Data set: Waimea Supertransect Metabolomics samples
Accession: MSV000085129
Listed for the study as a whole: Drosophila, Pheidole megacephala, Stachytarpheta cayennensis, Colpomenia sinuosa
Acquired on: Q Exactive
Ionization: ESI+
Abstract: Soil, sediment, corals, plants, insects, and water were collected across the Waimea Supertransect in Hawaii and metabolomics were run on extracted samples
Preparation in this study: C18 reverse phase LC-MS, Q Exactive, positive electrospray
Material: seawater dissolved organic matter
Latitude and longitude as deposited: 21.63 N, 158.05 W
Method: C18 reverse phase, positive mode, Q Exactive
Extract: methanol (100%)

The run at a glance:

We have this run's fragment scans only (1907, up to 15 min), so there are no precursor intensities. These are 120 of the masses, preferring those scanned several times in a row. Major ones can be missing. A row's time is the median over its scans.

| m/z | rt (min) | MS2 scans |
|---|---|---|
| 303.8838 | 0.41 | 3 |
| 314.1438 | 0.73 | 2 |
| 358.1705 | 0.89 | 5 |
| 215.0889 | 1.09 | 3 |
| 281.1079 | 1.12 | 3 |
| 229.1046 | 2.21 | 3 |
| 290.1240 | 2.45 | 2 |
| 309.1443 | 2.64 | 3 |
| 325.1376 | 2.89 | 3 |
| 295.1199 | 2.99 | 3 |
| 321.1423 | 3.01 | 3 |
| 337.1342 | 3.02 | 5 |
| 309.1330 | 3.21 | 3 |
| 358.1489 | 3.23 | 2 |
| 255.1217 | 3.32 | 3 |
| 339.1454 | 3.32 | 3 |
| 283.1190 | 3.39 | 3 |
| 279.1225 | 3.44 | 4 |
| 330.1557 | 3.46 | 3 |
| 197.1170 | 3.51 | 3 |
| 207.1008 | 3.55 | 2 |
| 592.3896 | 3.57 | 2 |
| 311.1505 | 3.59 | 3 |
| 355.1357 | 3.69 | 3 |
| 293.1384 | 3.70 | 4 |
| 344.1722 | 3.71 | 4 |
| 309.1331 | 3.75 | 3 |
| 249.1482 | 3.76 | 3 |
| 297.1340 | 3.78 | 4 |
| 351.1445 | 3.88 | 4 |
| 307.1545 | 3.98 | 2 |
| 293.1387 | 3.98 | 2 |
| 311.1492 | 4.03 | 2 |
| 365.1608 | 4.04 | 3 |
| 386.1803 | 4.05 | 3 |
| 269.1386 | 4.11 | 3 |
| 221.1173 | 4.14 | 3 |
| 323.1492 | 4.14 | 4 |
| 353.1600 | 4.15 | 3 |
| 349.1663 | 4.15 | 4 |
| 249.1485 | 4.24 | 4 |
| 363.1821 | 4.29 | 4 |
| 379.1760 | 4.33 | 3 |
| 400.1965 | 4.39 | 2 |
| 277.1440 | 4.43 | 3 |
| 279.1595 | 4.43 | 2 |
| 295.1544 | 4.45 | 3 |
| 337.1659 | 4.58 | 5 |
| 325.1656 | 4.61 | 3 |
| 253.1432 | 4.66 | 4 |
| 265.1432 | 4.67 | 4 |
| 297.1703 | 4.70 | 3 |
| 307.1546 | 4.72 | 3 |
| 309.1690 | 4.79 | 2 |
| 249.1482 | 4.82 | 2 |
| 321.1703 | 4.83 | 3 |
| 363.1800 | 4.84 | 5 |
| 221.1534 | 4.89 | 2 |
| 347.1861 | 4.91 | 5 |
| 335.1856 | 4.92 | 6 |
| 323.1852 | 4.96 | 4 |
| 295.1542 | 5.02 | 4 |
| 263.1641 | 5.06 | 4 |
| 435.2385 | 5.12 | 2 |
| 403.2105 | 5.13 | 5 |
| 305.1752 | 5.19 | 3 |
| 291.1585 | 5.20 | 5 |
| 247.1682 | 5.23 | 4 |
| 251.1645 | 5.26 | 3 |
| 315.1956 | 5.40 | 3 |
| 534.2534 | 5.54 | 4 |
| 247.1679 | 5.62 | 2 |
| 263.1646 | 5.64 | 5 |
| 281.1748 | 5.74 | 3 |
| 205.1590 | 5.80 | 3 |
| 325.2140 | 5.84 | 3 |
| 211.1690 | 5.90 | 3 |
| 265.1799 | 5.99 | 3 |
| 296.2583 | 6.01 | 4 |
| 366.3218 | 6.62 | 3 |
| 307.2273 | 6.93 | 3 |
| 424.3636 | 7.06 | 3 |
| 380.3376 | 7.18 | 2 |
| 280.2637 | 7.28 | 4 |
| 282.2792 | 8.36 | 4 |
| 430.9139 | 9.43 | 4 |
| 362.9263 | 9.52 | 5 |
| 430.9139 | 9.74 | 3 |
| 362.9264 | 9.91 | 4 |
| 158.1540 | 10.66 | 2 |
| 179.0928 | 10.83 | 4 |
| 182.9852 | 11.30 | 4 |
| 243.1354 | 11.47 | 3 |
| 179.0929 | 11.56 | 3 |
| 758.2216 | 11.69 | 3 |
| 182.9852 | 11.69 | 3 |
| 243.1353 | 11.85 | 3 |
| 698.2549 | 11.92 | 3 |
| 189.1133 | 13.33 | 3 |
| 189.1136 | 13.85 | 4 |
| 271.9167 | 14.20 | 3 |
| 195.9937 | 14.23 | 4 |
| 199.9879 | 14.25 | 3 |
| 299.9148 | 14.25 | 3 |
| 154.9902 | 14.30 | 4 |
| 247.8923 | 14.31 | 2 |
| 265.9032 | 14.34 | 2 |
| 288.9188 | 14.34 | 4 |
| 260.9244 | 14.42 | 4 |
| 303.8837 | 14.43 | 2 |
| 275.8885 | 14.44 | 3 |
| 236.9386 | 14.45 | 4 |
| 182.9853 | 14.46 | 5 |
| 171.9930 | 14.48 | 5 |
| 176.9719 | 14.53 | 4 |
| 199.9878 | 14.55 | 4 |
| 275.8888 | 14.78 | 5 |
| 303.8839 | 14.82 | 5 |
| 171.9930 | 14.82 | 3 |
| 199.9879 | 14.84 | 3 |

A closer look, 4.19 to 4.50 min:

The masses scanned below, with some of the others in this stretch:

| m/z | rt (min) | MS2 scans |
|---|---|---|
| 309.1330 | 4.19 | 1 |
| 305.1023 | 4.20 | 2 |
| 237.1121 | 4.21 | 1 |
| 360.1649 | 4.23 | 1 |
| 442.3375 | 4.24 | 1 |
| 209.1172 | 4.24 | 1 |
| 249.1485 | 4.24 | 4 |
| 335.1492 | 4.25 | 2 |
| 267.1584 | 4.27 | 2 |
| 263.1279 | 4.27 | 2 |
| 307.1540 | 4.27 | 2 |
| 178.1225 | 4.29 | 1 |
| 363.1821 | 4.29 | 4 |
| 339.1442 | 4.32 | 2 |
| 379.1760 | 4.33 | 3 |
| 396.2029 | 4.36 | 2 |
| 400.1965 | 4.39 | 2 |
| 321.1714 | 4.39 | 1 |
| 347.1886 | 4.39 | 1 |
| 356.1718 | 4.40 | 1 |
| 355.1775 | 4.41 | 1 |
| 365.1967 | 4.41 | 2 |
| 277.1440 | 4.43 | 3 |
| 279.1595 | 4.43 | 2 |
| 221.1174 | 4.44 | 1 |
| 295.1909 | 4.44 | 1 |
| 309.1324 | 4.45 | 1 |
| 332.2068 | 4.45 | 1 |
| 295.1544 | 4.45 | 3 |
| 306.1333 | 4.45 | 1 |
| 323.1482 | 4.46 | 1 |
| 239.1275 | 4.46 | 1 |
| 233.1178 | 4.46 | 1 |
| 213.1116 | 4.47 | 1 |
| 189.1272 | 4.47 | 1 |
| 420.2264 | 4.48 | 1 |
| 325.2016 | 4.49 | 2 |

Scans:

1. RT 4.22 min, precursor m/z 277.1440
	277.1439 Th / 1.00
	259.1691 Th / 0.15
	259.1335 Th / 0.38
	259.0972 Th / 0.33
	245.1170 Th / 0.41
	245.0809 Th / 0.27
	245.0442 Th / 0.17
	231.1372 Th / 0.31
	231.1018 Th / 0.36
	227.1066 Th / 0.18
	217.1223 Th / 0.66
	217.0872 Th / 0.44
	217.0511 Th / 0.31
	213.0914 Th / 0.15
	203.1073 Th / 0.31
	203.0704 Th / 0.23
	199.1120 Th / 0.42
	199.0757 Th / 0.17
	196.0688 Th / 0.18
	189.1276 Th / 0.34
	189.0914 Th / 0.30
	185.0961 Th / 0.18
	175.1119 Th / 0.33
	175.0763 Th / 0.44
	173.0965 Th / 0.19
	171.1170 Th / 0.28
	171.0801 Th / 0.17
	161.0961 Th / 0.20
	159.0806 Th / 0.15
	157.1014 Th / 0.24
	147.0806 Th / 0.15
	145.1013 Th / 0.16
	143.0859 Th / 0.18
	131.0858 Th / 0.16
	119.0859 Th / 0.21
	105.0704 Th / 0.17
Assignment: Composition C16H21O4+; not identified further.
Assigned peaks: 105.0704 = C8H9+; 119.0859 = C9H11+; 131.0858 = C10H11+; 143.0859 = C11H11+; 145.1013 = C11H13+; 147.0806 = C10H11O+; 157.1014 = C12H13+; 159.0806 = C11H11O+; 161.0961 = C11H13O+; 171.1170 = C13H15+; 173.0965 = C12H13O+; 175.0763 = C11H11O2+; 175.1119 = C12H15O+; 185.0961 = C13H13O+; 189.0914 = C12H13O2+; 189.1276 = C13H17O+; 199.0757 = C13H11O2+; 199.1120 = C14H15O+; 203.0704 = C12H11O3+; 203.1073 = C13H15O2+; 213.0914 = C14H13O2+; 217.0872 = C13H13O3+; 231.1018 = C14H15O3+; 259.1335 = C16H19O3+; 277.1439 = C16H21O4+ precursor

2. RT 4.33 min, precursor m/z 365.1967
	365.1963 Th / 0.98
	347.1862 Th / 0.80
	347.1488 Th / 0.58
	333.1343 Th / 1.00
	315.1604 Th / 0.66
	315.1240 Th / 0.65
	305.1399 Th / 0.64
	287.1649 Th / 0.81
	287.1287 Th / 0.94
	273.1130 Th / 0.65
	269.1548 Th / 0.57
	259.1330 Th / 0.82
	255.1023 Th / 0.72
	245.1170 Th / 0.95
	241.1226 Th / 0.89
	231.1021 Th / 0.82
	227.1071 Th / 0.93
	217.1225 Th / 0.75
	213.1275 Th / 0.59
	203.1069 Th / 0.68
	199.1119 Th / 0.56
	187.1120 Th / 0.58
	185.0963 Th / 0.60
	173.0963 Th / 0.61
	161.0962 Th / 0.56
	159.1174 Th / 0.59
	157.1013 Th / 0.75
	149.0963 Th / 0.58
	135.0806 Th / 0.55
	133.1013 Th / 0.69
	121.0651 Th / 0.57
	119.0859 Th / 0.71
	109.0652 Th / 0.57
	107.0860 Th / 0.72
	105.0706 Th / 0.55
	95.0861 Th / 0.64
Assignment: C20H29O6+; most likely C20H28O6 as [M+H]+. No structure assigned.
Assigned peaks: 95.0861 = C7H11+; 105.0706 = C8H9+; 107.0860 = C8H11+; 109.0652 = C7H9O+; 119.0859 = C9H11+; 121.0651 = C8H9O+; 133.1013 = C10H13+; 135.0806 = C9H11O+; 149.0963 = C10H13O+; 157.1013 = C12H13+; 159.1174 = C12H15+; 161.0962 = C11H13O+; 173.0963 = C12H13O+; 185.0963 = C13H13O+; 187.1120 = C13H15O+; 199.1119 = C14H15O+; 203.1069 = C13H15O2+; 213.1275 = C15H17O+; 217.1225 = C14H17O2+; 231.1021 = C14H15O3+; 259.1330 = C16H19O3+; 269.1548 = C18H21O2+; 287.1287 = C17H19O4+; 287.1649 = C18H23O3+; 305.1399 = C17H21O5+; 315.1604 = C19H23O4+; 347.1862 = C20H27O5+; 365.1963 = C20H29O6+ precursor

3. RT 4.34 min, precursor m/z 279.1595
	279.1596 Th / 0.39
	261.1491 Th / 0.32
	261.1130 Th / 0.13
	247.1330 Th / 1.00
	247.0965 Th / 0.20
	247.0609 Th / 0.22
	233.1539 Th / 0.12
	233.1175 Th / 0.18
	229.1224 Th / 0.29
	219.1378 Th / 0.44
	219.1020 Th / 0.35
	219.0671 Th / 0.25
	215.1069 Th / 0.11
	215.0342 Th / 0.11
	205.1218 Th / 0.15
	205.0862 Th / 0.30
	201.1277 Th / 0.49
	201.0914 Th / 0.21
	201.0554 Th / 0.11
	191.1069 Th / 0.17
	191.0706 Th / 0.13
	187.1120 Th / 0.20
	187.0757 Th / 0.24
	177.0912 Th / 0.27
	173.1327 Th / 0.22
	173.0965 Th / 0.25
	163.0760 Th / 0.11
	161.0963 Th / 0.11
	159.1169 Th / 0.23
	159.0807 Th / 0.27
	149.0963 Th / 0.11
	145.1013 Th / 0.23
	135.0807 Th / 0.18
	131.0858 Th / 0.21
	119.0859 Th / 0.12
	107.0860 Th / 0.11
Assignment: Composition C16H23O4+; not identified further.
Assigned peaks: 107.0860 = C8H11+; 119.0859 = C9H11+; 131.0858 = C10H11+; 135.0807 = C9H11O+; 145.1013 = C11H13+; 149.0963 = C10H13O+; 159.0807 = C11H11O+; 159.1169 = C12H15+; 161.0963 = C11H13O+; 163.0760 = C10H11O2+; 173.0965 = C12H13O+; 173.1327 = C13H17+; 177.0912 = C11H13O2+; 187.1120 = C13H15O+; 191.0706 = C11H11O3+; 191.1069 = C12H15O2+; 201.0914 = C13H13O2+; 201.1277 = C14H17O+; 205.0862 = C12H13O3+; 215.1069 = C14H15O2+; 219.1020 = C13H15O3+; 229.1224 = C15H17O2+; 233.1175 = C14H17O3+; 233.1539 = C15H21O2+; 247.1330 = C15H19O3+; 261.1491 = C16H21O3+; 279.1596 = C16H23O4+ precursor

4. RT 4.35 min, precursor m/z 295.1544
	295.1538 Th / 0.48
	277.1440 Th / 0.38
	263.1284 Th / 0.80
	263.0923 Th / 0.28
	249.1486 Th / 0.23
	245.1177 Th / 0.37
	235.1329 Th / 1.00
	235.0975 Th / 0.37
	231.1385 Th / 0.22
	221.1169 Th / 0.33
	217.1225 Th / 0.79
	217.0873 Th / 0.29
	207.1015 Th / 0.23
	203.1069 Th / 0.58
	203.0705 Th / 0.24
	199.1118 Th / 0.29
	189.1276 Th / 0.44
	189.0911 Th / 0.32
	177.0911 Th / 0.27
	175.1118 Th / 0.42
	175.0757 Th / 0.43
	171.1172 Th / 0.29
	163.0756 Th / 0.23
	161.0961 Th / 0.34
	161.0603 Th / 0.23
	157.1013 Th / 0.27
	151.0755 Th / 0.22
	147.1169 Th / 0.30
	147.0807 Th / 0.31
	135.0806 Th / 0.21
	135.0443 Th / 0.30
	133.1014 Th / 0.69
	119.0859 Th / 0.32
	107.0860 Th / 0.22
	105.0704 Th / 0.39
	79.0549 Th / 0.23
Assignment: C16H23O5+; most likely C16H22O5 as [M+H]+. No structure assigned.
Assigned peaks: 79.0549 = C6H7+; 105.0704 = C8H9+; 107.0860 = C8H11+; 119.0859 = C9H11+; 133.1014 = C10H13+; 135.0443 = C8H7O2+; 135.0806 = C9H11O+; 147.0807 = C10H11O+; 147.1169 = C11H15+; 151.0755 = C9H11O2+; 157.1013 = C12H13+; 161.0603 = C10H9O2+; 161.0961 = C11H13O+; 163.0756 = C10H11O2+; 171.1172 = C13H15+; 175.0757 = C11H11O2+; 175.1118 = C12H15O+; 177.0911 = C11H13O2+; 189.0911 = C12H13O2+; 189.1276 = C13H17O+; 199.1118 = C14H15O+; 203.1069 = C13H15O2+; 217.0873 = C13H13O3+; 217.1225 = C14H17O2+; 231.1385 = C15H19O2+; 235.0975 = C13H15O4+; 245.1177 = C15H17O3+; 249.1486 = C15H21O3+; 263.1284 = C15H19O4+; 277.1440 = C16H21O4+; 295.1538 = C16H23O5+ precursor

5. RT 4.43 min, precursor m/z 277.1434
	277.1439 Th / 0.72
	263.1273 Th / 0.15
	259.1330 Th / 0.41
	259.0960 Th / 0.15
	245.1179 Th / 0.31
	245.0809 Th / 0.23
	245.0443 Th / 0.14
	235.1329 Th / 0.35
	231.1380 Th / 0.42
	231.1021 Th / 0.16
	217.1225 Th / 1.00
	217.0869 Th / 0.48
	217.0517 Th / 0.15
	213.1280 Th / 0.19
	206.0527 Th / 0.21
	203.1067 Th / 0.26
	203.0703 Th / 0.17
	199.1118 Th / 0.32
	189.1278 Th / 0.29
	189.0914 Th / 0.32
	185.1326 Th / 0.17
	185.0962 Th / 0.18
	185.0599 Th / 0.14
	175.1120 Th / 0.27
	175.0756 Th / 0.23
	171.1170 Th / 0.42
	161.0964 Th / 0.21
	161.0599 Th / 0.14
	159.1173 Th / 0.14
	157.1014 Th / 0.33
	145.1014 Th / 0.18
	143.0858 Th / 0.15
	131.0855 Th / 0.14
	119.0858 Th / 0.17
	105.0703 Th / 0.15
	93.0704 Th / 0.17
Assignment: Comes out with scan 4, and together they fit one molecule, C16H22O5, as [M+H]+ there and [M+H-H2O]+ here. The ion is then C16H21O4+.
Assigned peaks: 93.0704 = C7H9+; 105.0703 = C8H9+; 119.0858 = C9H11+; 131.0855 = C10H11+; 143.0858 = C11H11+; 145.1014 = C11H13+; 157.1014 = C12H13+; 159.1173 = C12H15+; 161.0599 = C10H9O2+; 161.0964 = C11H13O+; 171.1170 = C13H15+; 175.0756 = C11H11O2+; 175.1120 = C12H15O+; 185.0962 = C13H13O+; 185.1326 = C14H17+; 189.0914 = C12H13O2+; 189.1278 = C13H17O+; 199.1118 = C14H15O+; 203.0703 = C12H11O3+; 203.1067 = C13H15O2+; 213.1280 = C15H17O+; 217.0869 = C13H13O3+; 217.1225 = C14H17O2+; 231.1021 = C14H15O3+; 245.1179 = C15H17O3+; 259.1330 = C16H19O3+; 277.1439 = C16H21O4+ precursor

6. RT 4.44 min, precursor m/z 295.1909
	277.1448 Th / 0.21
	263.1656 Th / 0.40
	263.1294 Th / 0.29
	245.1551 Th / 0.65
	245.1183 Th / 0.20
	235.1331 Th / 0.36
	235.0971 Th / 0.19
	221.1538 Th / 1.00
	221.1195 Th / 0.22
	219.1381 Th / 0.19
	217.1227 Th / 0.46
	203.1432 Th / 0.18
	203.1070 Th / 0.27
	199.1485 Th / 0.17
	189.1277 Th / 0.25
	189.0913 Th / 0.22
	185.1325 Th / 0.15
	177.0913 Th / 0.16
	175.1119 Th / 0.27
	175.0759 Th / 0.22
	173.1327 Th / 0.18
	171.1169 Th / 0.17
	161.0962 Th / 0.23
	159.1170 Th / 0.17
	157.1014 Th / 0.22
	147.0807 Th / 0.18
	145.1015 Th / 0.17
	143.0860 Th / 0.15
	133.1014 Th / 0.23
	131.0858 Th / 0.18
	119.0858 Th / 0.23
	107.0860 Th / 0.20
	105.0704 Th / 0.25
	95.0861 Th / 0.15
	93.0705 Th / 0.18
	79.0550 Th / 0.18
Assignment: C17H27O4+; most likely C17H26O4 as [M+H]+. No structure assigned.
Assigned peaks: 79.0550 = C6H7+; 93.0705 = C7H9+; 95.0861 = C7H11+; 105.0704 = C8H9+; 107.0860 = C8H11+; 119.0858 = C9H11+; 131.0858 = C10H11+; 133.1014 = C10H13+; 143.0860 = C11H11+; 145.1015 = C11H13+; 147.0807 = C10H11O+; 157.1014 = C12H13+; 159.1170 = C12H15+; 161.0962 = C11H13O+; 173.1327 = C13H17+; 175.1119 = C12H15O+; 177.0913 = C11H13O2+; 185.1325 = C14H17+; 189.1277 = C13H17O+; 199.1485 = C15H19+; 203.1432 = C14H19O+; 217.1227 = C14H17O2+; 219.1381 = C14H19O2+; 221.1538 = C14H21O2+; 235.1331 = C14H19O3+; 245.1551 = C16H21O2+; 263.1656 = C16H23O3+

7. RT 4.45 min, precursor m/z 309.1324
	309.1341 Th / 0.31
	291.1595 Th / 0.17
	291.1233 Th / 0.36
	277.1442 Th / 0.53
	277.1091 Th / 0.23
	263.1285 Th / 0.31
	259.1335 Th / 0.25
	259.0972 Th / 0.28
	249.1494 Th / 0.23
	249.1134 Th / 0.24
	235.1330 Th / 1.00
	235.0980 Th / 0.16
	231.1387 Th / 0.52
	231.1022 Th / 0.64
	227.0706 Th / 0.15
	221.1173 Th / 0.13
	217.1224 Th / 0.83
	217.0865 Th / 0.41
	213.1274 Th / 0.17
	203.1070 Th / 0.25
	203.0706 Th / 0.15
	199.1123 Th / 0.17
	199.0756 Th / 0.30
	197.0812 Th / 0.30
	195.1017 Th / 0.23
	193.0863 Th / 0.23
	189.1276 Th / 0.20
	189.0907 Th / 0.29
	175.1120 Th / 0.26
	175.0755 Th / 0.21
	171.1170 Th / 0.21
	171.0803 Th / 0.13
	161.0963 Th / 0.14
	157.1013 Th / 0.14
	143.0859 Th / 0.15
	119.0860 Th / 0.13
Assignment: Composition C16H21O6+; not identified further.
Assigned peaks: 119.0860 = C9H11+; 143.0859 = C11H11+; 157.1013 = C12H13+; 161.0963 = C11H13O+; 171.0803 = C12H11O+; 171.1170 = C13H15+; 175.0755 = C11H11O2+; 175.1120 = C12H15O+; 189.1276 = C13H17O+; 193.0863 = C11H13O3+; 195.1017 = C11H15O3+; 197.0812 = C10H13O4+; 199.0756 = C13H11O2+; 199.1123 = C14H15O+; 203.0706 = C12H11O3+; 203.1070 = C13H15O2+; 213.1274 = C15H17O+; 217.0865 = C13H13O3+; 217.1224 = C14H17O2+; 221.1173 = C13H17O3+; 227.0706 = C14H11O3+; 231.1022 = C14H15O3+; 231.1387 = C15H19O2+; 235.0980 = C13H15O4+; 235.1330 = C14H19O3+; 249.1134 = C14H17O4+; 259.0972 = C15H15O4+; 263.1285 = C15H19O4+; 277.1091 = C15H17O5+; 291.1233 = C16H19O5+; 309.1341 = C16H21O6+ precursor

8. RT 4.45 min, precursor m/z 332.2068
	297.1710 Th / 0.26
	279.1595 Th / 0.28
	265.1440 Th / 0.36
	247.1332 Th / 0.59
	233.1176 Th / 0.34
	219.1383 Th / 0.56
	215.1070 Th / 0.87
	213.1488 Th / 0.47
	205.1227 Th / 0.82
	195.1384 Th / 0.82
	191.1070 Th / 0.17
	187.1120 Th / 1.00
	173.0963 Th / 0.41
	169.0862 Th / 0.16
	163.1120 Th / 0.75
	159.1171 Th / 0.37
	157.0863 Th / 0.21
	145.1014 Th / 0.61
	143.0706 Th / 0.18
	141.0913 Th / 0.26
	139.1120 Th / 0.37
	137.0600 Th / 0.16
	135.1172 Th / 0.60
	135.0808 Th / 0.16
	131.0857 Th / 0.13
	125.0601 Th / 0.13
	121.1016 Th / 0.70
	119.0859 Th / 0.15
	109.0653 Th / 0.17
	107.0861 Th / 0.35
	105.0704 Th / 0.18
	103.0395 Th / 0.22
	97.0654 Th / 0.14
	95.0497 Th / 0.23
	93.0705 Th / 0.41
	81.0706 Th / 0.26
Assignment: C16H30NO6+; most likely C16H26O6 as [M+NH4]+. No structure assigned.
Assigned peaks: 81.0706 = C6H9+; 93.0705 = C7H9+; 95.0497 = C6H7O+; 97.0654 = C6H9O+; 103.0395 = C4H7O3+; 105.0704 = C8H9+; 107.0861 = C8H11+; 109.0653 = C7H9O+; 119.0859 = C9H11+; 121.1016 = C9H13+; 125.0601 = C7H9O2+; 131.0857 = C10H11+; 135.0808 = C9H11O+; 135.1172 = C10H15+; 137.0600 = C8H9O2+; 139.1120 = C9H15O+; 141.0913 = C8H13O2+; 143.0706 = C7H11O3+; 145.1014 = C11H13+; 157.0863 = C8H13O3+; 159.1171 = C12H15+; 163.1120 = C11H15O+; 169.0862 = C9H13O3+; 173.0963 = C12H13O+; 187.1120 = C13H15O+; 195.1384 = C12H19O2+; 205.1227 = C13H17O2+; 213.1488 = C12H21O3+; 215.1070 = C14H15O2+; 219.1383 = C14H19O2+; 233.1176 = C14H17O3+; 247.1332 = C15H19O3+; 265.1440 = C15H21O4+; 279.1595 = C16H23O4+; 297.1710 = C16H25O5+

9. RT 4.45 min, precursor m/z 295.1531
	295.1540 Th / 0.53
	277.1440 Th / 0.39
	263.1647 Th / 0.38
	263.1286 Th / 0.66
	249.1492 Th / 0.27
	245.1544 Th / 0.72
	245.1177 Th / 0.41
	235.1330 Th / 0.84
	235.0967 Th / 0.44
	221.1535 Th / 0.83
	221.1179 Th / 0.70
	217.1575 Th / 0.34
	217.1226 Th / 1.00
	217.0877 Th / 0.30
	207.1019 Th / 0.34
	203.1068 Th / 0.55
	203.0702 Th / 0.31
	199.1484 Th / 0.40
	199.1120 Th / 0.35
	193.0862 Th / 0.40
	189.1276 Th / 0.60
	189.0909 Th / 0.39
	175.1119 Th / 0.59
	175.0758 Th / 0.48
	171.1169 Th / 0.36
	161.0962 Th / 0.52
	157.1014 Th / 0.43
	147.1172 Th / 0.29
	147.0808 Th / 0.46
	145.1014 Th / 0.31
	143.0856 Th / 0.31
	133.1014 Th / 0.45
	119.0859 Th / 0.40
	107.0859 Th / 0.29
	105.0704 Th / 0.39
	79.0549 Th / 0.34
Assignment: Composition C16H23O5+; not identified further.
Assigned peaks: 79.0549 = C6H7+; 105.0704 = C8H9+; 107.0859 = C8H11+; 119.0859 = C9H11+; 133.1014 = C10H13+; 143.0856 = C11H11+; 145.1014 = C11H13+; 147.0808 = C10H11O+; 147.1172 = C11H15+; 157.1014 = C12H13+; 161.0962 = C11H13O+; 171.1169 = C13H15+; 175.0758 = C11H11O2+; 175.1119 = C12H15O+; 189.0909 = C12H13O2+; 189.1276 = C13H17O+; 193.0862 = C11H13O3+; 199.1120 = C14H15O+; 199.1484 = C15H19+; 203.1068 = C13H15O2+; 207.1019 = C12H15O3+; 217.0877 = C13H13O3+; 217.1226 = C14H17O2+; 221.1179 = C13H17O3+; 235.0967 = C13H15O4+; 235.1330 = C14H19O3+; 245.1177 = C15H17O3+; 249.1492 = C15H21O3+; 263.1286 = C15H19O4+; 277.1440 = C16H21O4+; 295.1540 = C16H23O5+ precursor

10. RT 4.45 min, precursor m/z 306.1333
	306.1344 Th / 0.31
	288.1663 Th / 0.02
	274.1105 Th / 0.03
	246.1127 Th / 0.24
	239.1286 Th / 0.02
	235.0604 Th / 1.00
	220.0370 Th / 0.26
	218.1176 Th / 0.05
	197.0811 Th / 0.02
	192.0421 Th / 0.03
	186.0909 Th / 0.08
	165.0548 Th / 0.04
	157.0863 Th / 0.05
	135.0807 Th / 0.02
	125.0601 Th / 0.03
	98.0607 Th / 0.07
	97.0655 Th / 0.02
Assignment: Tentative composition C16H20NO5+.
Candidates for C16H19NO5 [M+H]+, with the chance of each: COc1c(C=CC(=O)N2CCCC2)cc2c(c1OC)OCO2: 0.11; COc1cc(C=CC(=O)N2CCCC2)c(OC)c2c1OCO2: 0.04; not listed: 0.85
Assigned peaks: 98.0607 = C5H8NO+; 157.0863 = C8H13O3+; 218.1176 = C13H16NO2+; 220.0370 = C11H8O5+•; 235.0604 = C12H11O5+; 246.1127 = C14H16NO3+; 306.1344 = C16H20NO5+ precursor

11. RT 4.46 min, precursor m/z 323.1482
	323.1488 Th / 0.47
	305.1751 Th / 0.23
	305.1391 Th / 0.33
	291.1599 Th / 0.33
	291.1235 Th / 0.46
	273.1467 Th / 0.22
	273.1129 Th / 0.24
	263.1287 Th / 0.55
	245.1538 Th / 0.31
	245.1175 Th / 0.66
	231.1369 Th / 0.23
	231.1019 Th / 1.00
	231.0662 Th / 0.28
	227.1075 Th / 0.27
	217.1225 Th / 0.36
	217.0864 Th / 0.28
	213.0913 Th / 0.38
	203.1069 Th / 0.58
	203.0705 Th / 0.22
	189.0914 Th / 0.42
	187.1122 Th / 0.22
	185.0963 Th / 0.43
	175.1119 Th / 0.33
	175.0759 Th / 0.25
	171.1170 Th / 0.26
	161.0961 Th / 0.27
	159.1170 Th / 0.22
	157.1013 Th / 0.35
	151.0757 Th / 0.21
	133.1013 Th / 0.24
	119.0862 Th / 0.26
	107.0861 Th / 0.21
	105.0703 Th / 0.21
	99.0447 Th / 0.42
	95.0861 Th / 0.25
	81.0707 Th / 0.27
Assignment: Composition C17H23O6+; not identified further.
Assigned peaks: 81.0707 = C6H9+; 95.0861 = C7H11+; 99.0447 = C5H7O2+; 105.0703 = C8H9+; 107.0861 = C8H11+; 119.0862 = C9H11+; 133.1013 = C10H13+; 151.0757 = C9H11O2+; 157.1013 = C12H13+; 159.1170 = C12H15+; 161.0961 = C11H13O+; 171.1170 = C13H15+; 175.0759 = C11H11O2+; 175.1119 = C12H15O+; 185.0963 = C13H13O+; 187.1122 = C13H15O+; 189.0914 = C12H13O2+; 203.0705 = C12H11O3+; 203.1069 = C13H15O2+; 213.0913 = C14H13O2+; 217.0864 = C13H13O3+; 217.1225 = C14H17O2+; 227.1075 = C15H15O2+; 231.1019 = C14H15O3+; 245.1175 = C15H17O3+; 245.1538 = C16H21O2+; 263.1287 = C15H19O4+; 273.1129 = C16H17O4+; 291.1235 = C16H19O5+; 305.1391 = C17H21O5+; 323.1488 = C17H23O6+ precursor

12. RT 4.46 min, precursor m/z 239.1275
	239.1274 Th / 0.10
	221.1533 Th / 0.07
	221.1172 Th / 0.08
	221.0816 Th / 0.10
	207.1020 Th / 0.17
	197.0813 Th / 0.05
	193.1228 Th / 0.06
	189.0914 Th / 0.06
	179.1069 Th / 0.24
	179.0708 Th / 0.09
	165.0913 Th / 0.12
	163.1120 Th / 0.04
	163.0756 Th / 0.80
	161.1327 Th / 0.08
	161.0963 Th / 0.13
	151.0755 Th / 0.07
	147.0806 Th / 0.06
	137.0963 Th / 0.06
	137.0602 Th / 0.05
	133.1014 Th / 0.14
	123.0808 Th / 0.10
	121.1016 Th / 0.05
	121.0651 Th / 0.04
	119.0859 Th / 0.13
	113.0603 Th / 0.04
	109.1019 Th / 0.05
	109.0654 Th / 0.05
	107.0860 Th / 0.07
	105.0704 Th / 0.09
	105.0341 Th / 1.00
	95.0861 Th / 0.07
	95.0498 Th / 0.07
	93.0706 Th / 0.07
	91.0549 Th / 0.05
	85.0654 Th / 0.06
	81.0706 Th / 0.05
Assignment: C13H19O4+; most likely C13H18O4 as [M+H]+. No structure assigned. Likely class: Benzene and substituted derivatives.
Assigned peaks: 81.0706 = C6H9+; 85.0654 = C5H9O+; 91.0549 = C7H7+; 93.0706 = C7H9+; 95.0498 = C6H7O+; 95.0861 = C7H11+; 105.0341 = C7H5O+; 105.0704 = C8H9+; 107.0860 = C8H11+; 109.0654 = C7H9O+; 109.1019 = C8H13+; 113.0603 = C6H9O2+; 119.0859 = C9H11+; 121.0651 = C8H9O+; 121.1016 = C9H13+; 123.0808 = C8H11O+; 133.1014 = C10H13+; 137.0602 = C8H9O2+; 137.0963 = C9H13O+; 147.0806 = C10H11O+; 151.0755 = C9H11O2+; 161.0963 = C11H13O+; 161.1327 = C12H17+; 163.0756 = C10H11O2+; 165.0913 = C10H13O2+; 179.0708 = C10H11O3+; 179.1069 = C11H15O2+; 189.0914 = C12H13O2+; 193.1228 = C12H17O2+; 197.0813 = C10H13O4+; 207.1020 = C12H15O3+; 221.1172 = C13H17O3+; 239.1274 = C13H19O4+ precursor

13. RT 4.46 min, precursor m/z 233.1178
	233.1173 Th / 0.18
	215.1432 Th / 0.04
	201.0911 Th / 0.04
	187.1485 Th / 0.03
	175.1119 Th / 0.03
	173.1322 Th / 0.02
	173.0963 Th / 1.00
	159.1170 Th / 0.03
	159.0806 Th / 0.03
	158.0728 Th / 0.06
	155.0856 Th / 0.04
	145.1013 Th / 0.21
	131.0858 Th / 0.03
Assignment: Composition C14H17O3+; not identified further.
Assigned peaks: 145.1013 = C11H13+; 173.0963 = C12H13O+; 233.1173 = C14H17O3+ precursor

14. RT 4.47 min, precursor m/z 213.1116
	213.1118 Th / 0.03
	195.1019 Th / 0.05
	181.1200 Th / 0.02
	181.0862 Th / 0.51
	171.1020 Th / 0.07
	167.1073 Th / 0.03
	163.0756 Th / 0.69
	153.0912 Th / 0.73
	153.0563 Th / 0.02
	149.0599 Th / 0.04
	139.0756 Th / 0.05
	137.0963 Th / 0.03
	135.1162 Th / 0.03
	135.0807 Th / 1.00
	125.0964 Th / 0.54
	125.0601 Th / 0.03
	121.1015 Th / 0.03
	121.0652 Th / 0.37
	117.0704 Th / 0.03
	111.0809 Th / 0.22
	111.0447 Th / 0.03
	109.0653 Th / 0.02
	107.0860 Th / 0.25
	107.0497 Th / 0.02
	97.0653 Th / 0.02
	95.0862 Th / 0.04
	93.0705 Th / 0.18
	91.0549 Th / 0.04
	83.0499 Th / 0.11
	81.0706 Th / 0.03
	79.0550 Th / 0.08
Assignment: Composition C11H17O4+; not identified further.
Assigned peaks: 79.0550 = C6H7+; 83.0499 = C5H7O+; 93.0705 = C7H9+; 107.0860 = C8H11+; 111.0809 = C7H11O+; 121.0652 = C8H9O+; 125.0964 = C8H13O+; 135.0807 = C9H11O+; 139.0756 = C8H11O2+; 153.0912 = C9H13O2+; 163.0756 = C10H11O2+; 171.1020 = C9H15O3+; 181.0862 = C10H13O3+; 195.1019 = C11H15O3+; 213.1118 = C11H17O4+ precursor

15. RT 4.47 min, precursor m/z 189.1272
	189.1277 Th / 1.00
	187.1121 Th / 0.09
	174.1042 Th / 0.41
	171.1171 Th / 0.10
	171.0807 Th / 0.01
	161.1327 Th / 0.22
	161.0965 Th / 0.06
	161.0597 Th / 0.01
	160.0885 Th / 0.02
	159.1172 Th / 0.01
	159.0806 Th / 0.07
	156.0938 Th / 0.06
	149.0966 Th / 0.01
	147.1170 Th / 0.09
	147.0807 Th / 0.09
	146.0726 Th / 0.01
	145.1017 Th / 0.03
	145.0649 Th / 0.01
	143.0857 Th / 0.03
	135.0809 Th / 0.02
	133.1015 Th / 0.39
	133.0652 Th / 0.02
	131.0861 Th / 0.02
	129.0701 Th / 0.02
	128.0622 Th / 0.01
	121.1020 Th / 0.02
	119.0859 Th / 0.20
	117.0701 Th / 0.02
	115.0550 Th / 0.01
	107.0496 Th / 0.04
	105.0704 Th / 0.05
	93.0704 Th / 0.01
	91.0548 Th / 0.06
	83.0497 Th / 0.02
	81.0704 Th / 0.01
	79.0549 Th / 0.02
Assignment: Composition C13H17O+; not identified further.
Assigned peaks: 79.0549 = C6H7+; 91.0548 = C7H7+; 105.0704 = C8H9+; 107.0496 = C7H7O+; 117.0701 = C9H9+; 119.0859 = C9H11+; 121.1020 = C9H13+; 129.0701 = C10H9+; 131.0861 = C10H11+; 133.0652 = C9H9O+; 133.1015 = C10H13+; 135.0809 = C9H11O+; 143.0857 = C11H11+; 145.1017 = C11H13+; 147.0807 = C10H11O+; 147.1170 = C11H15+; 156.0938 = C12H12+•; 159.0806 = C11H11O+; 161.0965 = C11H13O+; 161.1327 = C12H17+; 171.1171 = C13H15+; 174.1042 = C12H14O+•; 189.1277 = C13H17O+ precursor

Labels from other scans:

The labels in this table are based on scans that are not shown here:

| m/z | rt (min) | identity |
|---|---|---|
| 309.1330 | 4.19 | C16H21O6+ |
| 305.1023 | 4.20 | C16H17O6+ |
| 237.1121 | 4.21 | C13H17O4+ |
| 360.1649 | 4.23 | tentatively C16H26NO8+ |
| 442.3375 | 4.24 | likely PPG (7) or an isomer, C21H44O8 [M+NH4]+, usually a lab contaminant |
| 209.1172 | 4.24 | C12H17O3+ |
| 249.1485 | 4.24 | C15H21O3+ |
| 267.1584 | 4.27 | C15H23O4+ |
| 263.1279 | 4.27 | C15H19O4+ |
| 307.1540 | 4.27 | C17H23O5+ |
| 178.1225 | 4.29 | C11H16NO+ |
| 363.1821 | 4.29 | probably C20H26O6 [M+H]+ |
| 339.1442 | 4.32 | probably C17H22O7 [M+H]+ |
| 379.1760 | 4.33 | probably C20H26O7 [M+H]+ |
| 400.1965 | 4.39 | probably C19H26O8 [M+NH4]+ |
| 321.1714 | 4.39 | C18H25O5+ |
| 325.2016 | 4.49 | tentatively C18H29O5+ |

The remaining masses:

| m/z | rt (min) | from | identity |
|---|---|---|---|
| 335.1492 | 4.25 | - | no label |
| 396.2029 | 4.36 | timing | probably [M+NH4]+ of the molecule that gives 379.1760 (C20H26O7) |
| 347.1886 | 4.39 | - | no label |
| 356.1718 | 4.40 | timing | probably [M+NH4]+ of the molecule that gives 339.1442 (C17H22O7) |
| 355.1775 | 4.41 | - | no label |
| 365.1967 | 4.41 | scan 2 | probably C20H28O6 [M+H]+ |
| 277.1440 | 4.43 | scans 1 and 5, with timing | probably [M+H-H2O]+ of the molecule that gives 295.1544 (C16H22O5) |
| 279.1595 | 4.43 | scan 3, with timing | probably [M+H-2H2O]+ of the molecule that gives 332.2068 (C16H26O6) |
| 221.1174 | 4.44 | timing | probably [M+H-H2O]+ of the molecule that gives 239.1275 (C13H18O4) |
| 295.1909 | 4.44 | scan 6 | probably C17H26O4 [M+H]+ |
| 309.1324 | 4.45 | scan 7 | C16H21O6+ |
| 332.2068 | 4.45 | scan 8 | probably C16H26O6 [M+NH4]+ |
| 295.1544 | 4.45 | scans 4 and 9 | probably C16H22O5 [M+H]+ |
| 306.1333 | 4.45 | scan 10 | tentatively C16H20NO5+ |
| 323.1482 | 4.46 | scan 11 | C17H23O6+ |
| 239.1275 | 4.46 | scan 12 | probably C13H18O4 [M+H]+ |
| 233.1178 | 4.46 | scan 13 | C14H17O3+ |
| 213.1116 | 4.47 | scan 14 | C11H17O4+ |
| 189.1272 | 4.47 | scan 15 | C13H17O+ |
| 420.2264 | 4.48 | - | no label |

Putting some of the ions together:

- At 4.32 min, 2 masses probably come from one molecule, C17H22O7: 339.1442 [M+H]+ and 356.1718 [M+NH4]+.
- At 4.33 min, 2 masses probably come from one molecule, C20H26O7: 379.1760 [M+H]+ and 396.2029 [M+NH4]+.
- At 4.45 min, 2 masses probably come from one molecule, C16H26O6: 332.2068 [M+NH4]+ and 279.1595 [M+H-2H2O]+.
- At 4.45 min, 2 masses probably come from one molecule, C16H22O5: 295.1544 [M+H]+ and 277.1440 [M+H-H2O]+.
- At 4.46 min, 2 masses probably come from one molecule, C13H18O4: 239.1275 [M+H]+ and 221.1174 [M+H-H2O]+.